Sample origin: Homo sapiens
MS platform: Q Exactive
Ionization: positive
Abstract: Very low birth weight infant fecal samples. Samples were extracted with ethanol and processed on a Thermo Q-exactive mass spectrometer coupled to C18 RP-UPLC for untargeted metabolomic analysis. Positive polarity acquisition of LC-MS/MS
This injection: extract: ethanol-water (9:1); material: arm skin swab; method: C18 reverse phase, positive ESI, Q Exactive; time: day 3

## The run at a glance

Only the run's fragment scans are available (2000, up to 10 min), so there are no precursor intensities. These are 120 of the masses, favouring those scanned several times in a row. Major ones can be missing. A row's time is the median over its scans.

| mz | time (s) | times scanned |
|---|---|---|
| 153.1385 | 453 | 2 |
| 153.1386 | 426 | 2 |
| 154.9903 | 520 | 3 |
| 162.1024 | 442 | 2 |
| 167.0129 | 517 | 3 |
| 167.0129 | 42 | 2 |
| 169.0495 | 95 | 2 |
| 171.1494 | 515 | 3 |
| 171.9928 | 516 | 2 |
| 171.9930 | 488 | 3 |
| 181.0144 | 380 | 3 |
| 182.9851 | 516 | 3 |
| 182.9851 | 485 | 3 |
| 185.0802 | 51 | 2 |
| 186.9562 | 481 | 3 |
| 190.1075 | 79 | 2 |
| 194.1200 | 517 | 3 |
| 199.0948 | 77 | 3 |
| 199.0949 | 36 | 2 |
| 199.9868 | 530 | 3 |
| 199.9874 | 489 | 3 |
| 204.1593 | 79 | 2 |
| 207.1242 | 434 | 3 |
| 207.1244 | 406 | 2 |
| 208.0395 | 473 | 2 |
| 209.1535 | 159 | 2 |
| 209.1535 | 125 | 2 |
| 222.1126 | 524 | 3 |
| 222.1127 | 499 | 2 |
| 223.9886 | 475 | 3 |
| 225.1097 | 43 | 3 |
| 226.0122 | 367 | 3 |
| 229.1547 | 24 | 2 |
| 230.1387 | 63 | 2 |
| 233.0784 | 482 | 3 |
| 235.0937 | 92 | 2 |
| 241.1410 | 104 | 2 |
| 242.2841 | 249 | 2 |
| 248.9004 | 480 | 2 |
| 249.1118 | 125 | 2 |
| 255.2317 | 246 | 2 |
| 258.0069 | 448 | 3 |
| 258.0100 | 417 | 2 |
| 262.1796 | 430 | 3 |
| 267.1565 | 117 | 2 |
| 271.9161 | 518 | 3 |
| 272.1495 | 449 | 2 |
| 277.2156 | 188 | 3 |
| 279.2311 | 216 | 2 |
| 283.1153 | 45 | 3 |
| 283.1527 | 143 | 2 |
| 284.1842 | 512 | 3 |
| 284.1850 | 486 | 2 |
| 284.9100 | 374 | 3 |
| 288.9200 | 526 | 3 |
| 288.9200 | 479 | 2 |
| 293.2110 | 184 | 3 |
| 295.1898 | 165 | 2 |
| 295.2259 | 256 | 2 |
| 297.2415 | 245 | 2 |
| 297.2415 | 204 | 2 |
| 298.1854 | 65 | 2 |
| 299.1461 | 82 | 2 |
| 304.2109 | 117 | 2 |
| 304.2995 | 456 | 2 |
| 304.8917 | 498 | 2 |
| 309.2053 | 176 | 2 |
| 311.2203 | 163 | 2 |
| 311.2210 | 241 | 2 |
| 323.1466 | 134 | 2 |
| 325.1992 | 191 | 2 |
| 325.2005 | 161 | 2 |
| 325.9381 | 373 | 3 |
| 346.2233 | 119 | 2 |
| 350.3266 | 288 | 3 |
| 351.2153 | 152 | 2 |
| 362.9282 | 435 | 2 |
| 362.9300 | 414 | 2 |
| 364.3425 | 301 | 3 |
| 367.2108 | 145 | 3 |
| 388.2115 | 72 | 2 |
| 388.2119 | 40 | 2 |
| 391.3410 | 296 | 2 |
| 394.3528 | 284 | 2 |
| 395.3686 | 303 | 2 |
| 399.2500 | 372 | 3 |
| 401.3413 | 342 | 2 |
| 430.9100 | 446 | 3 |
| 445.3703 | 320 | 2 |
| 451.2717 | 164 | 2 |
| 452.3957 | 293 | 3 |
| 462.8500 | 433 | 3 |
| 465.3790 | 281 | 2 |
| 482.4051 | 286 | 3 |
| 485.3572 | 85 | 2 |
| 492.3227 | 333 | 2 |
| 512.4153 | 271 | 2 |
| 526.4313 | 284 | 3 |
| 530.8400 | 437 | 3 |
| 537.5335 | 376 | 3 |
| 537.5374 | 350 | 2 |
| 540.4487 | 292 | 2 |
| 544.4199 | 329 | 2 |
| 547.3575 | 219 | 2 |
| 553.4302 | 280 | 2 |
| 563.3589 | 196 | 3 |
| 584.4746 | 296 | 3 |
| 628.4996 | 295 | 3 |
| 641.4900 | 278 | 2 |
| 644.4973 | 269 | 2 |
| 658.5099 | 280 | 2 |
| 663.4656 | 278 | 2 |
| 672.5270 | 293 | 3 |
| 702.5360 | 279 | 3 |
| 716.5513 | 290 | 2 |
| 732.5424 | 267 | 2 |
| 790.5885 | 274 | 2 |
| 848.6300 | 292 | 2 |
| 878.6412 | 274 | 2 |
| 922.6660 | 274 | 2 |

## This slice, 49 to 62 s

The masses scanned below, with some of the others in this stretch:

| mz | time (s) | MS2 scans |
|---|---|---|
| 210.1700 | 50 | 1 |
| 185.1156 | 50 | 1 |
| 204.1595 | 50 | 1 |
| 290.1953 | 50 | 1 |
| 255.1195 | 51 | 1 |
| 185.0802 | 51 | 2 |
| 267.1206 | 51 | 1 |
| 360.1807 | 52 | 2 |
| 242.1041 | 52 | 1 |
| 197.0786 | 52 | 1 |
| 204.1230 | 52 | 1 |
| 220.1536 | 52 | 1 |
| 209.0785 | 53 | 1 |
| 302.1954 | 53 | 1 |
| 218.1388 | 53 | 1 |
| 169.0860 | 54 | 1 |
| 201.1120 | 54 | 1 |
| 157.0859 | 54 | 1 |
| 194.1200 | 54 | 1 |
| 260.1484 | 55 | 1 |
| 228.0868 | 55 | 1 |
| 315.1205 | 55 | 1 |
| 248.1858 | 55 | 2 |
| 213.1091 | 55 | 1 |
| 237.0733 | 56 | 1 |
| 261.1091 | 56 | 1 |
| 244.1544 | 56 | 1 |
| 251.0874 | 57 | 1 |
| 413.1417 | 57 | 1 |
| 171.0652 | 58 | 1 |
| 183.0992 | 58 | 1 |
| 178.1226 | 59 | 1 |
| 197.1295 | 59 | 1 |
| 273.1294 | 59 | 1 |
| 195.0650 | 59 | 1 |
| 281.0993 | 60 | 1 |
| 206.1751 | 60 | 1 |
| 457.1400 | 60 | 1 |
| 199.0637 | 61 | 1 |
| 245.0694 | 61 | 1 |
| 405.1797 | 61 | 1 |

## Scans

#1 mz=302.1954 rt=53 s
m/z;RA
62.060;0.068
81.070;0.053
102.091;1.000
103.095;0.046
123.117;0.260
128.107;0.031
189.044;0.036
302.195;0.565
[M+H]+ of C15H27NO5; best candidate, uncertain: CC1(C)CC(OC(=O)CCC(=O)O)CC(C)(C)N1CCO.
Annotated peaks:
  302.195 = precursor
  123.117 = C9H15+
  102.091 = C5H12NO+
  81.070 = C6H9+
  62.060 = C2H8NO+
Possible structures for C15H27NO5 [M+H]+ (probability):
  CC1(C)CC(OC(=O)CCC(=O)O)CC(C)(C)N1CCO (0.65)
  CC1(C)CC(O)CC(C)(C)N1CCOC(=O)CCC(=O)O (0.05)
  CCON1C(C)(C)CC(OC(=O)CCC(=O)O)CC1(C)C (0.04)
  CC(O)N1C(C)(C)CC(OC(=O)CCC(=O)O)CC1(C)C (0.03)
  something else (0.23)

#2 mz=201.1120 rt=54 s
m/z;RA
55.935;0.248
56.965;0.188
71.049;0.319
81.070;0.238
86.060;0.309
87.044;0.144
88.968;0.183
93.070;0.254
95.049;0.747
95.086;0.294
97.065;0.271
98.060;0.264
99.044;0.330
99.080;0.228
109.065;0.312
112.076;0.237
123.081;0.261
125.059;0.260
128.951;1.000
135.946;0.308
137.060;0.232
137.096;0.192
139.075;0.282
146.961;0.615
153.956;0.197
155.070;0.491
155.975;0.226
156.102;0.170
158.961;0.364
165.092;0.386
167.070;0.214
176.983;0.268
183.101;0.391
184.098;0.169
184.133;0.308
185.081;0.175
Tentative composition C10H17O4+.
Annotated peaks:
  185.081 = C9H13O4+ loss of CH4
  183.101 = C10H15O3+ loss of H2O
  167.070 = C9H11O3+
  165.092 = C10H13O2+ loss of 2 H2O
  155.070 = C8H11O3+ loss of C2H6O
  139.075 = C8H11O2+ loss of C2H6O2
  137.096 = C9H13O+ loss of CH2O2 + H2O
  137.060 = C8H9O2+
  125.059 = C7H9O2+ loss of C3H8O2
  123.081 = C8H11O+ loss of C2H6O3
  109.065 = C7H9O+ loss of C3H8O3
  99.080 = C6H11O+
  99.044 = C5H7O2+
  97.065 = C6H9O+
  95.086 = C7H11+
  95.049 = C6H7O+
  93.070 = C7H9+
  87.044 = C4H7O2+
  81.070 = C6H9+
  71.049 = C4H7O+

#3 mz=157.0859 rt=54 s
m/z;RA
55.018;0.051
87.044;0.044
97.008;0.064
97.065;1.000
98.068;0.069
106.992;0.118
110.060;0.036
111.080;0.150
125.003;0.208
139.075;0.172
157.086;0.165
Likely formula C8H12O3 ([M+H]+, ion C8H13O3+).
Annotated peaks:
  157.086 = precursor
  139.075 = C8H11O2+ loss of H2O
  111.080 = C7H11O+ loss of CH2O2
  97.065 = C6H9O+ loss of C2H4O2
  87.044 = C4H7O2+ loss of C4H6O
  55.018 = C3H3O+
Possible structures for C8H12O3 [M+H]+ (probability):
  6-(2-oxopropyl)oxan-2-one, CC(=O)CC1CCCC(=O)O1 (0.14)
  5-butanoyloxolan-2-one, CCCC(=O)C1CCC(=O)O1 (0.08)
  3-(3-oxobutyl)oxolan-2-one, CC(=O)CCC1CCOC1=O (0.04)
  something else (0.74)

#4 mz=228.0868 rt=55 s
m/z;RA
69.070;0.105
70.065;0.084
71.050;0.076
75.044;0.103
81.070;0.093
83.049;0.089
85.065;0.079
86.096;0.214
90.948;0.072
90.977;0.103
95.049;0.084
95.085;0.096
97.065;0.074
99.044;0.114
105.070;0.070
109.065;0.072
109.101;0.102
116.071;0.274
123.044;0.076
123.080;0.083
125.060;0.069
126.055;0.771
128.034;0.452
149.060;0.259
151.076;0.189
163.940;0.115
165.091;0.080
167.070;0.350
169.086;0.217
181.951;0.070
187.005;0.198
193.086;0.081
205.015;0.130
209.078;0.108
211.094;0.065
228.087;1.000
Tentative composition C10H14NO5+. This spectrum alone may not be enough to confirm it.
Annotated peaks:
  228.087 = precursor
  169.086 = C9H13O3+ loss of CHNO2
  167.070 = C9H11O3+ loss of CH3NO2
  151.076 = C9H11O2+ loss of CH3NO3
  149.060 = C9H9O2+ loss of CH5NO3
  128.034 = C5H6NO3+
  126.055 = C6H8NO2+
  125.060 = C7H9O2+
  123.080 = C8H11O+
  123.044 = C7H7O2+
  116.071 = C5H10NO2+
  109.101 = C8H13+
  109.065 = C7H9O+
  105.070 = C8H9+
  99.044 = C5H7O2+
  97.065 = C6H9O+
  95.085 = C7H11+
  95.049 = C6H7O+
  85.065 = C5H9O+
  83.049 = C5H7O+
  81.070 = C6H9+
  75.044 = C3H7O2+
  71.050 = C4H7O+
  70.065 = C4H8N+
  69.070 = C5H9+

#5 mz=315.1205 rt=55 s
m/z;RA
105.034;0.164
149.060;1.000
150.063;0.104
Likely Diethylene glycol dibenzoate, O=C(OCCOCCOC(=O)c1ccccc1)c1ccccc1 (C18H18O5, [M+H]+).
Annotated peaks:
  149.060 = C9H9O2+ (piece *CCOC(=O)c1ccccc1)
  105.034 = C7H5O+ benzoyl
Possible structures for C18H18O5 [M+H]+ (probability):
  Diethylene glycol dibenzoate, O=C(OCCOCCOC(=O)c1ccccc1)c1ccccc1 (0.84)
  something else (0.16)

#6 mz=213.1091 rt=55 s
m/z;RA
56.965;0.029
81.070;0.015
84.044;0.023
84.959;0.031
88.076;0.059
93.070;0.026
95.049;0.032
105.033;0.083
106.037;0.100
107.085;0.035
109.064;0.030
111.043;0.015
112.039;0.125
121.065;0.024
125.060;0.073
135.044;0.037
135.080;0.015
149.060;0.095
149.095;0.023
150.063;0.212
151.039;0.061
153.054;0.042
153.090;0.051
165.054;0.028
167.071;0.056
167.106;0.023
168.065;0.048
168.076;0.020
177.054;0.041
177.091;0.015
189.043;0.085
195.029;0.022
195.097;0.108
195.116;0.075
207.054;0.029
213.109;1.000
Tentative composition C9H18NaO4+. This spectrum alone may not be enough to confirm it.

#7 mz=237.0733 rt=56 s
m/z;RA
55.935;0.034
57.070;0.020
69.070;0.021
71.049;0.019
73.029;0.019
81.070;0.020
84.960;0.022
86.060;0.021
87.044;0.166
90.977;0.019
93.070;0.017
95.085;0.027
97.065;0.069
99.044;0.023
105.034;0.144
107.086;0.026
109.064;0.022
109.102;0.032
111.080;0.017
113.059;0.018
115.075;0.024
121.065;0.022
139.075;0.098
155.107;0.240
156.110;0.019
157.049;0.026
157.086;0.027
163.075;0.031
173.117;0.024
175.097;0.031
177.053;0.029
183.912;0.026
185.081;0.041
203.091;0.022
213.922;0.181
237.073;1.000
Likely formula C10H14O5 ([M+Na]+, ion C10H14NaO5+). This scan alone may not settle the call.
Annotated peaks:
  237.073 = precursor
  185.081 = C9H13O4+ loss of CHNaO
  163.075 = C10H11O2+
  157.086 = C8H13O3+ loss of C2HNaO2
  157.049 = C7H9O4+ loss of C3H5NaO
  139.075 = C8H11O2+ loss of C2H3NaO3
  121.065 = C8H9O+
  115.075 = C6H11O2+
  113.059 = C6H9O2+
  111.080 = C7H11O+
  109.102 = C8H13+
  109.064 = C7H9O+
  107.086 = C8H11+
  105.034 = C7H5O+
  99.044 = C5H7O2+
  97.065 = C6H9O+
  95.085 = C7H11+
  93.070 = C7H9+
  87.044 = C4H7O2+
  81.070 = C6H9+
  73.029 = C3H5O2+
  71.049 = C4H7O+
  69.070 = C5H9+
  57.070 = C4H9+

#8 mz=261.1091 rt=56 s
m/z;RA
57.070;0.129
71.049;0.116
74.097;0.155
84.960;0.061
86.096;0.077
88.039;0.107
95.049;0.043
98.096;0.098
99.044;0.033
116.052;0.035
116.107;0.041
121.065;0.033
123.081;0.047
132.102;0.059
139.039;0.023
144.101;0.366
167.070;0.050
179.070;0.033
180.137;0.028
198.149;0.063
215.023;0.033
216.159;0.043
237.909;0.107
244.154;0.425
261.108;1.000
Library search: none. No formula scored well. Fragments with one fitting formula: 98.096 C6H12N+, 88.039 C3H6NO2+, 86.096 C5H12N+, 74.097 C4H12N+, 71.049 C4H7O+, 57.070 C4H9+.

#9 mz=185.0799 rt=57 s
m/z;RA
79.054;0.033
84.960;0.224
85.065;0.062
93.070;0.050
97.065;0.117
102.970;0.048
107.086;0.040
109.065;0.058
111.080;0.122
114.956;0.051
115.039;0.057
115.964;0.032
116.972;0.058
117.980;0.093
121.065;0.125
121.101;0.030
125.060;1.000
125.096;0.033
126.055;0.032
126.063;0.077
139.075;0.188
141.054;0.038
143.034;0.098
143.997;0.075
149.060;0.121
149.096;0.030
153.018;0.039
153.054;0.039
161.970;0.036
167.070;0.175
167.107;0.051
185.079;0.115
Likely formula C9H12O4 ([M+H]+, ion C9H13O4+).
Annotated peaks:
  185.079 = precursor
  167.070 = C9H11O3+ loss of H2O
  149.060 = C9H9O2+ loss of 2 H2O
  143.034 = C6H7O4+ loss of C3H6
  139.075 = C8H11O2+ loss of CH2O2
  125.060 = C7H9O2+ loss of C2H4O2
  121.065 = C8H9O+ loss of CH2O2 + H2O
  115.039 = C5H7O3+ loss of C4H6O
  111.080 = C7H11O+ loss of C2H2O3
  109.065 = C7H9O+ loss of C2H4O3
  97.065 = C6H9O+ loss of C3H4O3
  93.070 = C7H9+ loss of C2H4O4
  85.065 = C5H9O+

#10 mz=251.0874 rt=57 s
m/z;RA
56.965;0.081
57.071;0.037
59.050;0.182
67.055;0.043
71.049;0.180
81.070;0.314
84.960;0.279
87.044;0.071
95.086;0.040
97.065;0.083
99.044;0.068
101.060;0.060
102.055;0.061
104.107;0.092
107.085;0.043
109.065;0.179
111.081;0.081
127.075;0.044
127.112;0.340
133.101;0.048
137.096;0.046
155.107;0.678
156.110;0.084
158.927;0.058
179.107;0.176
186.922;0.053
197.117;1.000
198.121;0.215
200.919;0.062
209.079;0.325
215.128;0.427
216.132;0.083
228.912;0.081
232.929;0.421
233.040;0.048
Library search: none. No formula scored well. Fragments with one fitting formula: 102.055 C4H8NO2+, 87.044 C4H7O2+, 81.070 C6H9+, 71.049 C4H7O+, 59.050 C3H7O+.

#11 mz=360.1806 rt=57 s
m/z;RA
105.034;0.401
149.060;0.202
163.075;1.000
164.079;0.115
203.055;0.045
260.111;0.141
Likely formula C20H22O5 ([M+NH4]+, ion C20H26NO5+). Likely class: Benzene and substituted derivatives.
Annotated peaks:
  163.075 = C10H11O2+
  149.060 = C9H9O2+
  105.034 = C7H5O+
Possible structures for C20H22O5 [M+NH4]+ (probability):
  Di(propylene glycol) dibenzoate, CC(COCC(C)OC(=O)c1ccccc1)OC(=O)c1ccccc1 (0.17)
  2-(2-benzoyloxypropoxy)propyl benzoate, CC(COC(=O)c1ccccc1)OCC(C)OC(=O)c1ccccc1 (0.12)
  3-(3-benzoyloxypropoxy)propyl benzoate, O=C(OCCCOCCCOC(=O)c1ccccc1)c1ccccc1 (0.09)
  2-(1-benzoyloxypropan-2-yloxy)propyl benzoate, CC(COC(=O)c1ccccc1)OC(C)COC(=O)c1ccccc1 (0.06)
  1-(1-benzoyloxypropoxy)propyl benzoate, CCC(OC(=O)c1ccccc1)OC(CC)OC(=O)c1ccccc1 (0.04)
  something else (0.52)

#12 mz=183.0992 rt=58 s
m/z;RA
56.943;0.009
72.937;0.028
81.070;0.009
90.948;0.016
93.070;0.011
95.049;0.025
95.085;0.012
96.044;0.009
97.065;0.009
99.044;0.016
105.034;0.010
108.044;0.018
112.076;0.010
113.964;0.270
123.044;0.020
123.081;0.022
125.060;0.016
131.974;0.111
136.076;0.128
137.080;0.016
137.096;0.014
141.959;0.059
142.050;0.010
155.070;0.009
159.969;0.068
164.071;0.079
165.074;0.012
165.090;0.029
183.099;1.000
Composition C6H11N6O+; not identified further. This scan alone may not settle the call.

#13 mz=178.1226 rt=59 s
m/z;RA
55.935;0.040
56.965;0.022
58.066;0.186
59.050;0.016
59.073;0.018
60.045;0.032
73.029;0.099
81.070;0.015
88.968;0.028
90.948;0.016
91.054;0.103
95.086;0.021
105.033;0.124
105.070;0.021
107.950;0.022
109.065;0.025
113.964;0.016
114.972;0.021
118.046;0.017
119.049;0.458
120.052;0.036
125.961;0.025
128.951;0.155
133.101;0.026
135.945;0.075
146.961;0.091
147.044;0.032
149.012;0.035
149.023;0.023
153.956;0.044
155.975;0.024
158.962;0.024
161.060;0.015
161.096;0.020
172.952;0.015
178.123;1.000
Likely formula C11H16NO ([M]+, ion C11H16NO+).
Annotated peaks:
  178.123 = precursor
  161.096 = C11H13O+ loss of NH3
  133.101 = C10H13+ loss of CH3NO
  119.049 = C8H7O+ loss of C3H9N
  109.065 = C7H9O+ loss of C4H7N
  105.070 = C8H9+ loss of C3H7NO
  105.033 = C7H5O+ loss of C4H11N
  95.086 = C7H11+ loss of C4H5NO
  91.054 = C7H7+ loss of C4H9NO
  60.045 = C2H6NO+
  58.066 = C3H8N+
Possible structures for C11H16NO [M]+ (probability):
  trimethyl(phenacyl)azanium, C[N+](C)(C)CC(=O)c1ccccc1 (0.51)
  something else (0.49)

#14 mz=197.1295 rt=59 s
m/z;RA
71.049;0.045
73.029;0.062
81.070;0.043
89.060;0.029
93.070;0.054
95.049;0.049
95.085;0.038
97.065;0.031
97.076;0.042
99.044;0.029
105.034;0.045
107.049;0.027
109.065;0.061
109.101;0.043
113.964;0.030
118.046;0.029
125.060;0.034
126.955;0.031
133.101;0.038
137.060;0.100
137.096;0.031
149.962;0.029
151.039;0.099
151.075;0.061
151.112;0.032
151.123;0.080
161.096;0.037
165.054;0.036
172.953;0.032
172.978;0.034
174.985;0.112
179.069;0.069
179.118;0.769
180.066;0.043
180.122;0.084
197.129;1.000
Likely formula C10H16N2O2 ([M+H]+, ion C10H17N2O2+).
Annotated peaks:
  197.129 = precursor
  179.118 = C10H15N2O+ loss of H2O
  151.123 = C9H15N2+ loss of CH2O2
  151.075 = C9H11O2+ loss of CH6N2
  137.096 = C9H13O+ loss of CH4N2O
  137.060 = C8H9O2+ loss of C2H8N2
  125.060 = C7H9O2+ loss of C3H8N2
  109.101 = C8H13+ loss of C2H4N2O2
  109.065 = C7H9O+ loss of C3H8N2O
  105.034 = C7H5O+
  97.076 = C5H9N2+
  97.065 = C6H9O+
  95.085 = C7H11+
  95.049 = C6H7O+
  93.070 = C7H9+
  81.070 = C6H9+
  73.029 = C3H5O2+
  71.049 = C4H7O+

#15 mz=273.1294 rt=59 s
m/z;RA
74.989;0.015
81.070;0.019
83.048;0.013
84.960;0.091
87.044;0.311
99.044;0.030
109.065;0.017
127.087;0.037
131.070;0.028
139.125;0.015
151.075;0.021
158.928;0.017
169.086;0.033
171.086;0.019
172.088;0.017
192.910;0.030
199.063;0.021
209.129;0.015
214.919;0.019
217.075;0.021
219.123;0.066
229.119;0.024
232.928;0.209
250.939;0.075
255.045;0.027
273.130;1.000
Tentative composition C11H22NaO6+.

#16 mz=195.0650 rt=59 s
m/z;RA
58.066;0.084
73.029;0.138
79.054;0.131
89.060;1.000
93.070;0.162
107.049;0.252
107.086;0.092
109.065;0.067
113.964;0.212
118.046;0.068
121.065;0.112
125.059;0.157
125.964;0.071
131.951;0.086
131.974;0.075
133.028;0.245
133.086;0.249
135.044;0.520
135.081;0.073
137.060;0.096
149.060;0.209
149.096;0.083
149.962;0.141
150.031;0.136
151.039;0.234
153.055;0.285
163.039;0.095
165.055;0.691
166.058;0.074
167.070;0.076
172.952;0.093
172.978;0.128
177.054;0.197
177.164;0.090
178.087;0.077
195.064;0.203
Composition C10H11O4+; not identified further.
Annotated peaks:
  195.064 = precursor
  177.054 = C10H9O3+ loss of H2O
  167.070 = C9H11O3+ loss of CO
  165.055 = C9H9O3+ loss of CH2O
  163.039 = C9H7O3+ loss of CH4O
  153.055 = C8H9O3+ loss of C2H2O
  151.039 = C8H7O3+ loss of C2H4O
  150.031 = C8H6O3+•
  149.060 = C9H9O2+ loss of CH2O2
  137.060 = C8H9O2+ loss of C2H2O2
  135.044 = C8H7O2+ loss of C2H4O2
  133.028 = C8H5O2+ loss of C2H6O2
  125.059 = C7H9O2+ loss of C3H2O2
  121.065 = C8H9O+ loss of C2H2O3
  109.065 = C7H9O+ loss of C3H2O3
  107.086 = C8H11+ loss of C2O4
  107.049 = C7H7O+ loss of C3H4O3
  93.070 = C7H9+
  79.054 = C6H7+
  73.029 = C3H5O2+

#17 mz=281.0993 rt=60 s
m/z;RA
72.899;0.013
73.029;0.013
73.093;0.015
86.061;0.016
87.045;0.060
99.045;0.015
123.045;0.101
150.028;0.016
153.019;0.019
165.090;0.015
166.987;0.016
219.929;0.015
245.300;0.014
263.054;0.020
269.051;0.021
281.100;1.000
Tentative composition C12H18NaO6+. This scan alone may not settle the call.
Annotated peaks:
  281.100 = precursor
  165.090 = C10H13O2+
  153.019 = C7H5O4+
  123.045 = C7H7O2+
  99.045 = C5H7O2+
  87.045 = C4H7O2+
  73.029 = C3H5O2+

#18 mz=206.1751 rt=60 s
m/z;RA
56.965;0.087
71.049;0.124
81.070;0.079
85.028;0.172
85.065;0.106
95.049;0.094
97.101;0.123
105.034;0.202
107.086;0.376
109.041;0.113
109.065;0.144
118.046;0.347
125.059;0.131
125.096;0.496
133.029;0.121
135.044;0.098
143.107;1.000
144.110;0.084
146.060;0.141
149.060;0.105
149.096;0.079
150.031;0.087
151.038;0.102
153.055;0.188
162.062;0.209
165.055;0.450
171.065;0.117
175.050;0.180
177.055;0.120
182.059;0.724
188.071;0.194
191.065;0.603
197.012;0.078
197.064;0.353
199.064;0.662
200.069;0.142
Likely formula C10H20O3 ([M+NH4]+, ion C10H24NO3+). Much of the strong signal is not assigned to this ion.

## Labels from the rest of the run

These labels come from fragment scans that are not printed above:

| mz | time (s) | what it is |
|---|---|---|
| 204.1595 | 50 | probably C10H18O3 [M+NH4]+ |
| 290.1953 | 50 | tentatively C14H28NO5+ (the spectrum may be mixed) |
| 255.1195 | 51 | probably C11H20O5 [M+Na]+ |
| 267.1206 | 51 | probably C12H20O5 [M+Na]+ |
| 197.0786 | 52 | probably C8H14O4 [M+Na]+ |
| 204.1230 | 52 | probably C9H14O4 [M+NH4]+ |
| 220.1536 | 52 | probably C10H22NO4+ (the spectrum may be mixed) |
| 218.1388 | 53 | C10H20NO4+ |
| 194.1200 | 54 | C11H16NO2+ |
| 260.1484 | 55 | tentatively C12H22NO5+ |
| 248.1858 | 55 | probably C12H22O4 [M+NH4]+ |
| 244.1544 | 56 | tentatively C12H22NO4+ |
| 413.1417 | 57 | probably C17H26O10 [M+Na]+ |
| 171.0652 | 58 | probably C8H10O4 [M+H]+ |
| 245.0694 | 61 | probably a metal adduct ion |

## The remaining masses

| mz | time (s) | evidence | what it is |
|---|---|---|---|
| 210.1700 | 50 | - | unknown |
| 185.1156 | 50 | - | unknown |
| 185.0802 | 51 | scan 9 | probably C9H12O4 [M+H]+ |
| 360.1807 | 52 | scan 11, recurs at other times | probably C20H22O5 [M+NH4]+ (perhaps background, or a peak's tail) |
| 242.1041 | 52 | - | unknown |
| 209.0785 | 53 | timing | probably [M+Na]+ of the molecule that gives 204.1230 (C9H14O4) |
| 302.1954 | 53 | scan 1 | tentatively CC1(C)CC(OC(=O)CCC(=O)O)CC(C)(C)N1CCO, C15H27NO5 [M+H]+, usually a lab contaminant |
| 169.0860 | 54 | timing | probably [M+H-H2O]+ of the molecule that gives 204.1230 (C9H14O4) |
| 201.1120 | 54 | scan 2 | tentatively C10H17O4+ |
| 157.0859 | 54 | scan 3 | probably C8H12O3 [M+H]+ |
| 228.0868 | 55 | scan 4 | tentatively C10H14NO5+ |
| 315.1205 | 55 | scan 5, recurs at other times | likely Diethylene glycol dibenzoate, C18H18O5 [M+H]+, usually a lab contaminant (perhaps background, or a peak's tail) |
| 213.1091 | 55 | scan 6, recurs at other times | tentatively C9H18NaO4+ (perhaps background, or a peak's tail) |
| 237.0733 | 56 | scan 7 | probably C10H14O5 [M+Na]+ |
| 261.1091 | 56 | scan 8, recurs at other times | unknown (perhaps background, or a peak's tail) |
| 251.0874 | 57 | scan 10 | unknown |
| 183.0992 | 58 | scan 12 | probably C6H11N6O+ |
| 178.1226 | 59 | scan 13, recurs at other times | probably C11H16NO [M]+ (perhaps background, or a peak's tail) |
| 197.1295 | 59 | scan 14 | probably C10H16N2O2 [M+H]+ |
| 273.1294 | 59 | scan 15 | tentatively C11H22NaO6+ |
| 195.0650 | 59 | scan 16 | C10H11O4+ |
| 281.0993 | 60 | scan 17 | tentatively C12H18NaO6+ |
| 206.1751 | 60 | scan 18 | probably C10H20O3 [M+NH4]+ (the spectrum may be mixed) |
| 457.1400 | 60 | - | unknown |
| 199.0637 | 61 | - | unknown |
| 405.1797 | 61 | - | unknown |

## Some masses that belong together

- At 52 s, 3 masses probably come from one molecule, C9H14O4: 204.1230 [M+NH4]+, 209.0785 [M+Na]+ and 169.0860 [M+H-H2O]+.